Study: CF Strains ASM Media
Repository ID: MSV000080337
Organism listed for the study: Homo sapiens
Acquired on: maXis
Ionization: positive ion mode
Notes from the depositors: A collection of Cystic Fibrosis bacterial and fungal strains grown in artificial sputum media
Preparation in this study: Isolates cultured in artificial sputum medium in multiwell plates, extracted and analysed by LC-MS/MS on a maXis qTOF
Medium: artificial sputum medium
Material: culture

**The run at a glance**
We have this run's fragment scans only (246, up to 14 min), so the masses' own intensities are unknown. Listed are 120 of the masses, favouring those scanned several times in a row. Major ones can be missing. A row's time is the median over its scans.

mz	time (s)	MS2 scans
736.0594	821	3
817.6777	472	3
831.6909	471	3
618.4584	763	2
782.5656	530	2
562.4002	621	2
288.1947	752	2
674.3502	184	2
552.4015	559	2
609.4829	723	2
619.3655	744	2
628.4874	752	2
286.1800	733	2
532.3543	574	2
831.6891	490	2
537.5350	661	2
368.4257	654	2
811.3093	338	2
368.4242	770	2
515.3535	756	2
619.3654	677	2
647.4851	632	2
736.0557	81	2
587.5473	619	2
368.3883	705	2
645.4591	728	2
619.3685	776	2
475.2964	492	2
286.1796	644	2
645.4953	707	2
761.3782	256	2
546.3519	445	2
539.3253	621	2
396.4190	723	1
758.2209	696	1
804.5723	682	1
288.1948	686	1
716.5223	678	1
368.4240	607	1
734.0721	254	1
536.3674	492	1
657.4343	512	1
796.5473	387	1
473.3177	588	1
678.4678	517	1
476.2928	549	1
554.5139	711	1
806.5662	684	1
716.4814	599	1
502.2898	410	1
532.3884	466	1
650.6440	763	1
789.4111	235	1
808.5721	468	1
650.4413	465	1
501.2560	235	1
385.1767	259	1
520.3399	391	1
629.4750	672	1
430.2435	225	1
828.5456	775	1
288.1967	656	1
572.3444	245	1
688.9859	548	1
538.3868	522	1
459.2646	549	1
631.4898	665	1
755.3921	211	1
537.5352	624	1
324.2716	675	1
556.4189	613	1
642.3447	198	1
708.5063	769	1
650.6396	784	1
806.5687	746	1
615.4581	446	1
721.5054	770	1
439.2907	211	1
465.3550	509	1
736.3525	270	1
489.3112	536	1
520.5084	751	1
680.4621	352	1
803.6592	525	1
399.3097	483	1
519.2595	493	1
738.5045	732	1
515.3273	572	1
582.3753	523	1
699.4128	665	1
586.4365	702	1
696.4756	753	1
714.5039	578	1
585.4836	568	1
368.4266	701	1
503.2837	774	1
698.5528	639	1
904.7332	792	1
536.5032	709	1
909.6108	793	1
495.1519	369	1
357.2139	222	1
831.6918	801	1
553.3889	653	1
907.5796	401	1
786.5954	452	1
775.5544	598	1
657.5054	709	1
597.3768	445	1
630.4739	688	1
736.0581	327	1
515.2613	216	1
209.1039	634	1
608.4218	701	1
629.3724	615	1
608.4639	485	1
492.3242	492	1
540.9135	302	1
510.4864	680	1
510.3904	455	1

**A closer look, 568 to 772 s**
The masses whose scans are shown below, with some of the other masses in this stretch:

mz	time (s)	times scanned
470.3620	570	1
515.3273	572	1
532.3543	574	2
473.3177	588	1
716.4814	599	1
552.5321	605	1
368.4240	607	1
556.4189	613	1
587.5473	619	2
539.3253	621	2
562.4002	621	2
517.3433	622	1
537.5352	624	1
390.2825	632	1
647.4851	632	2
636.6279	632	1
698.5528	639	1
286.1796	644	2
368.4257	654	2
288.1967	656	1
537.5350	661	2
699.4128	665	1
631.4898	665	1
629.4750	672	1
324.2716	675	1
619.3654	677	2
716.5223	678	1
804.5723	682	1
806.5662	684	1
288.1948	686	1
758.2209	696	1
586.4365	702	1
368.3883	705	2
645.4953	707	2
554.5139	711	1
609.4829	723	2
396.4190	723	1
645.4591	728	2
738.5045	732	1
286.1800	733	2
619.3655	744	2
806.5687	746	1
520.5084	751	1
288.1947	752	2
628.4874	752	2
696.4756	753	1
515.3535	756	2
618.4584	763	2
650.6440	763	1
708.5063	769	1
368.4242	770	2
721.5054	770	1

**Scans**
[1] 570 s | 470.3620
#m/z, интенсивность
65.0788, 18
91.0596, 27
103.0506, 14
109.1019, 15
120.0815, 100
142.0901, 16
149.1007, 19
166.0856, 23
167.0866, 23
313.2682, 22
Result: Ion formula probably C30H48NO3+. Confidence 0.81.
Annotated peaks:
  109.1019 C8H13+
  120.0815 C8H10N+
  166.0856 C9H12NO2+
  167.0866 C13H11+

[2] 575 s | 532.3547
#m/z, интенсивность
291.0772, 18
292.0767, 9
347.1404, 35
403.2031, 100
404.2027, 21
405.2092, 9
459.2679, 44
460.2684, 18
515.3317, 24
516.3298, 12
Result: Ion formula probably C33H46N3O3+. This scan alone may not settle the call. Confidence 0.82.
Annotated peaks:
  291.0772 C17H11N2O3+
  347.1404 C21H19N2O3+
  403.2031 C25H27N2O3+
  459.2679 C29H35N2O3+

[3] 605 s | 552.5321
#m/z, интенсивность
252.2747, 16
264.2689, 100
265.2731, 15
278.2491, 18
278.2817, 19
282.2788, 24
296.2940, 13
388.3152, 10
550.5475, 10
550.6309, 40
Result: Cer 18:1;O2/17:0, C35H69NO3, [M+H]+; ceramide by its class-specific fragments.
Annotated peaks:
  264.2689 C18H34N+
  278.2491 C18H32NO+
  282.2788 C18H36NO+
  296.2940 C19H38NO+

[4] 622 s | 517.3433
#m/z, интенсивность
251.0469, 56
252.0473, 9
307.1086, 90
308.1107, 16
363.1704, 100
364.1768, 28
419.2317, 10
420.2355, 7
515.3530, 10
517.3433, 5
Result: C31H50O4P+; most likely C31H49O4P as [M+H]+. No structure assigned. Confidence 0.94.
Annotated peaks:
  251.0469 C12H12O4P+
  307.1086 C16H20O4P+
  363.1704 C20H28O4P+
  419.2317 C24H36O4P+
  517.3433 C31H50O4P+ (precursor)
Ranked candidates for C31H49O4P [M+H]+:
  CC(C)OP(=O)(Oc1ccc(C(C)(C)C)cc1C(C)(C)C)Oc1ccc(C(C)(C)C)cc1C(C)(C)C (in silico): 0.14
  CCCOP(=O)(Oc1ccc(C(C)(C)C)cc1C(C)(C)C)Oc1ccc(C(C)(C)C)cc1C(C)(C)C (in silico): 0.06
  other: 0.80

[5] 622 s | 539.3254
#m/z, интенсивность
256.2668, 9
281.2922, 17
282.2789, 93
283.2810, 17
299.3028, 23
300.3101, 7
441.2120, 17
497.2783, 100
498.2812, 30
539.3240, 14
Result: Appears at about the same time as scan 4, and together they fit one molecule, C31H49O4P, as [M+H]+ there and [M+Na]+ here. That would make the ion C31H49NaO4P+.

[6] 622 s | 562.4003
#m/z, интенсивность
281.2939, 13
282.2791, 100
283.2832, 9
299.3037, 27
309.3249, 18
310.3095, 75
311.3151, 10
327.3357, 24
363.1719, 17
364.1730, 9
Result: Ion formula probably C33H57NO4P+. Confidence 0.52.
Annotated peaks:
  282.2791 C18H36NO+
  310.3095 C20H40NO+
  363.1719 C20H28O4P+
Ranked candidates for C33H53O4P [M+NH4]+:
  bis(2,4-ditert-butylphenyl) pentyl phosphate, CCCCCOP(=O)(Oc1ccc(C(C)(C)C)cc1C(C)(C)C)Oc1ccc(C(C)(C)C)cc1C(C)(C)C: 0.12
  other: 0.88

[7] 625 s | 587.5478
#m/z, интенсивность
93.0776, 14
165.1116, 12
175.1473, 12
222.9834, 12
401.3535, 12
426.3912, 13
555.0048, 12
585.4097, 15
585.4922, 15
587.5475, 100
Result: The ion is C36H72N2NaO2+. This ion alone may not settle the call.

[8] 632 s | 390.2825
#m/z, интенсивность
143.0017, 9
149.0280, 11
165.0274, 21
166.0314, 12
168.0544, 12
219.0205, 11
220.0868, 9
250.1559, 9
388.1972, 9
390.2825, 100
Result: No confident formula. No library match.

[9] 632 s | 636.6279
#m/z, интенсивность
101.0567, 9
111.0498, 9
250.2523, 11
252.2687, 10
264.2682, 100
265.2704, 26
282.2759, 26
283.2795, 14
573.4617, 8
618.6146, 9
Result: Fragments are those of a ceramide. Mass fits Cer 18:1;O2/23:0, C41H81NO3, as [M+H]+. Double-bond positions are not determined.
Annotated peaks:
  250.2523 C17H32N+
  252.2687 C17H34N+
  264.2682 C18H34N+
  618.6146 C41H80NO2+

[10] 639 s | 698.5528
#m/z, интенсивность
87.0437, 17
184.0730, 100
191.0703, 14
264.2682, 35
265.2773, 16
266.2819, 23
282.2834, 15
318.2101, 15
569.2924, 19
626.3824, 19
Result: Fragments are those of a hexosylceramide. Mass fits HexCer 18:1;O2/16:1, C40H75NO8, as [M+H]+. Double-bond positions are not determined.
Annotated peaks:
  87.0437 C4H7O2+
  191.0703 C11H11O3+
  264.2682 C18H34N+

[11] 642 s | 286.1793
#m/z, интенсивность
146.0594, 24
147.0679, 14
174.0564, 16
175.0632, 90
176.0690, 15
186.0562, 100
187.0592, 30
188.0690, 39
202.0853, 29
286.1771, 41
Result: C18H24NO2+; most likely C18H23NO2 as [M+H]+. No structure assigned. Confidence 0.91.
Annotated peaks:
  146.0594 C9H8NO+
  174.0564 C10H8NO2+
  186.0562 C11H8NO2+
  202.0853 C12H12NO2+
  286.1771 C18H24NO2+ (precursor)
Ranked candidates for C18H23NO2 [M+H]+:
  1-hydroxy-2-(non-1-en-1-yl)quinolin-4-one, CCCCCCCC=Cc1cc(=O)c2ccccc2n1O: 0.23
  CCCCCCCC=Cc1[nH]c2ccccc2c(=O)c1O (in silico): 0.12
  other: 0.65

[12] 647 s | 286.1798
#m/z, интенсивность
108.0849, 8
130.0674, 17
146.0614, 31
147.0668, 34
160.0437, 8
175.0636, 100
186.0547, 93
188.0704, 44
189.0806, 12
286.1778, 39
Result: C18H24NO2+; most likely C18H23NO2 as [M+H]+. No structure assigned. Confidence 0.88.
Annotated peaks:
  146.0614 C9H8NO+
  186.0547 C11H8NO2+
  188.0704 C11H10NO2+
  286.1778 C18H24NO2+ (precursor)
Ranked candidates for C18H23NO2 [M+H]+:
  1-hydroxy-2-(non-1-en-1-yl)quinolin-4-one, CCCCCCCC=Cc1cc(=O)c2ccccc2n1O: 0.13
  3-(3-cyclohexylpropyl)-4-hydroxy-1H-quinolin-2-one, O=c1[nH]c2ccccc2c(O)c1CCCC1CCCCC1: 0.03
  other: 0.84

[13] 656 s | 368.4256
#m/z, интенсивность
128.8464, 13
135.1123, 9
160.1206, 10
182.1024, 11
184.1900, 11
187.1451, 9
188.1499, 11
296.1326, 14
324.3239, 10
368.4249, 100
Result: Ion formula probably C25H54N+. This scan alone may not settle the call.

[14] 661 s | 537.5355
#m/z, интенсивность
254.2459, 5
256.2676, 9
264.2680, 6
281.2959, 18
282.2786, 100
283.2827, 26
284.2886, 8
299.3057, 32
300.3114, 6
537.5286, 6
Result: C34H69N2O2+; most likely C34H68N2O2 as [M+H]+. No structure assigned. This scan alone may not settle the call. Confidence 0.75.
Annotated peaks:
  254.2459 C16H32NO+
  264.2680 C18H34N+
  281.2959 C18H37N2+
  282.2786 C18H36NO+
  299.3057 C18H39N2O+
Ranked candidates for C34H68N2O2 [M+H]+:
  N-[2-(hexadecanoylamino)ethyl]hexadecanamide, CCCCCCCCCCCCCCCC(=O)NCCNC(=O)CCCCCCCCCCCCCCC: 0.15
  2-hexyl-N-[2-(2-hexyldecanoylamino)ethyl]decanamide, CCCCCCCCC(CCCCCC)C(=O)NCCNC(=O)C(CCCCCC)CCCCCCCC: 0.03
  other: 0.82

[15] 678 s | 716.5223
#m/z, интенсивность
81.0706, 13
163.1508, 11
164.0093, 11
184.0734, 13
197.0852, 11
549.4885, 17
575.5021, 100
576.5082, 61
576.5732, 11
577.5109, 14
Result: The ion is C39H75NO8P+. Confidence 0.94.
Annotated peaks:
  81.0706 C6H9+
  184.0734 C5H15NO4P+
  549.4885 C35H65O4+
  575.5021 C37H67O4+
  576.5082 C33H71NO4P+
  576.5732 C38H74NO2+

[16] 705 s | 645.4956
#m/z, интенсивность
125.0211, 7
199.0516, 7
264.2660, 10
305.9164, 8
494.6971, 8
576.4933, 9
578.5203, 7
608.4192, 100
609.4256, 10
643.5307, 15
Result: Ion formula probably C35H70N2O6P+. This scan alone may not settle the call. Some main peaks are unassigned, so the spectrum may be mixed.

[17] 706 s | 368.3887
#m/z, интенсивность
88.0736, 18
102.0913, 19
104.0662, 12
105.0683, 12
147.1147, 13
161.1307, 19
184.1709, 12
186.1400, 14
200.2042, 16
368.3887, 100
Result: Ion formula probably C24H50NO+.

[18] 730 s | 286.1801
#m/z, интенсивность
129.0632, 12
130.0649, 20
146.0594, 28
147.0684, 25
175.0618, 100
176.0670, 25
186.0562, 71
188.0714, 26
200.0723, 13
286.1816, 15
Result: C18H24NO2+; most likely C18H23NO2 as [M+H]+. No structure assigned. Confidence 0.91.
Annotated peaks:
  130.0649 C9H8N+
  146.0594 C9H8NO+
  186.0562 C11H8NO2+
  188.0714 C11H10NO2+
  200.0723 C12H10NO2+
  286.1816 C18H24NO2+ (precursor)

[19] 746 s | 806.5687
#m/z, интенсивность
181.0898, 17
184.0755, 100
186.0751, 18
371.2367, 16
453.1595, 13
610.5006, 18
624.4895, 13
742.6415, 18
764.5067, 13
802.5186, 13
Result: [M+H]+ of PC 38:6, C46H80NO8P (rule-based lipid annotation).
Annotated peaks:
  184.0755 C12H10NO+
  186.0751 C8H12NO4+

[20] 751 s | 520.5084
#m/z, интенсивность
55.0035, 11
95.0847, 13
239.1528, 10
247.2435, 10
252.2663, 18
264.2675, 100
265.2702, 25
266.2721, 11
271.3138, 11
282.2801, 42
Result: The fragments point to ceramide: Cer 18:1;O2/16:0, C34H67NO3, [M+H-H2O]+. Double-bond positions are not determined.
Annotated peaks:
  95.0847 C7H11+
  247.2435 C18H31+
  264.2675 C18H34N+
  282.2801 C18H36NO+

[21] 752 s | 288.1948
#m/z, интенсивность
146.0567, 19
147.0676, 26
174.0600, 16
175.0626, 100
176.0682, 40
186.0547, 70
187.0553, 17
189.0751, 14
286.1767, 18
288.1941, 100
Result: The ion is C18H26NO2+.

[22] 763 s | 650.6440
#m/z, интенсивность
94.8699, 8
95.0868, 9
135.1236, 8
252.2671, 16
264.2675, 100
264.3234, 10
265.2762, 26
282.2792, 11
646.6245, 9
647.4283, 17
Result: Fragments are those of a ceramide. Mass fits Cer 18:1;O2/24:0, C42H83NO3, as [M+H]+.
Annotated peaks:
  95.0868 C7H11+
  252.2671 C17H34N+
  264.2675 C18H34N+
  282.2792 C18H36NO+

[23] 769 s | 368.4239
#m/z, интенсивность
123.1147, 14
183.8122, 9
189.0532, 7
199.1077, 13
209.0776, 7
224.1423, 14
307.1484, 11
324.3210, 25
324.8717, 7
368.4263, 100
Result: Ion formula probably C25H54N+. This scan alone may not settle the call.

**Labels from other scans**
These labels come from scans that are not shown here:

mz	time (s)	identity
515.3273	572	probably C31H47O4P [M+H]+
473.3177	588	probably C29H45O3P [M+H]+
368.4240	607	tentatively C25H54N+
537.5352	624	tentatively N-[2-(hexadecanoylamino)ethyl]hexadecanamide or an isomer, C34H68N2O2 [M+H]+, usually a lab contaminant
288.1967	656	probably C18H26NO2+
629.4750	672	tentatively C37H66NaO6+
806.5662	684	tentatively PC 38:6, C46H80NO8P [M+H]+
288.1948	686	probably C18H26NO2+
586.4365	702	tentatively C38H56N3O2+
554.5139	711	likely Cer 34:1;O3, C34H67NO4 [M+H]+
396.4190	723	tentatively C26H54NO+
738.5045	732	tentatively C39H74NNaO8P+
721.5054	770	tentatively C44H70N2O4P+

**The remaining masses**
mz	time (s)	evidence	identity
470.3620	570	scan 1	tentatively C30H48NO3+
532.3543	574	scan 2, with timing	tentatively C33H46N3O3+, though it may just be [M+NH4]+ of the molecule that gives 515.3273 (C31H47O4P)
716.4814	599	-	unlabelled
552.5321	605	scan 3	Cer 18:1;O2/17:0, C35H69NO3 [M+H]+
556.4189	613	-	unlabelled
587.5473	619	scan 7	probably C36H72N2NaO2+
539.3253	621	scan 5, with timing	probably [M+Na]+ of the molecule that gives 517.3433 (C31H49O4P)
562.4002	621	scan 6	tentatively C33H57NO4P+
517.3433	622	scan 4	probably C31H49O4P [M+H]+
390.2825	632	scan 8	unlabelled
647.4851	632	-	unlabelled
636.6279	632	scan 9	Cer 18:1;O2/23:0, C41H81NO3 [M+H]+
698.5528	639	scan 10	HexCer 18:1;O2/16:1, C40H75NO8 [M+H]+
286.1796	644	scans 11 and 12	probably C18H23NO2 [M+H]+
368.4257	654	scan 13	tentatively C25H54N+
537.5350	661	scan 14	probably C34H68N2O2 [M+H]+
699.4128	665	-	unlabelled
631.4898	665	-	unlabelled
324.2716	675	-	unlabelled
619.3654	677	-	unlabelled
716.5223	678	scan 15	C39H75NO8P+
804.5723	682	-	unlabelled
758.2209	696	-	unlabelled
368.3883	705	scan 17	tentatively C24H50NO+
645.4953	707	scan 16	tentatively C35H70N2O6P+ (the spectrum may be mixed)
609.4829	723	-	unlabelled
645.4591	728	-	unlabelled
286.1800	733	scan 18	probably C18H23NO2 [M+H]+
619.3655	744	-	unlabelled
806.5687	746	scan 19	PC 38:6, C46H80NO8P [M+H]+
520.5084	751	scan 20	Cer 18:1;O2/16:0, C34H67NO3 [M+H-H2O]+
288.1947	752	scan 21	probably C18H26NO2+
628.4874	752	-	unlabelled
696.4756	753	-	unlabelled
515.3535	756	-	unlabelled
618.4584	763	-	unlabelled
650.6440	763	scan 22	Cer 18:1;O2/24:0, C42H83NO3 [M+H]+
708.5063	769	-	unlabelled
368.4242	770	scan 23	tentatively C25H54N+

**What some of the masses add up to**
- At 622 s, 2 masses probably come from one molecule, C31H49O4P: 517.3433 [M+H]+ and 539.3253 [M+Na]+.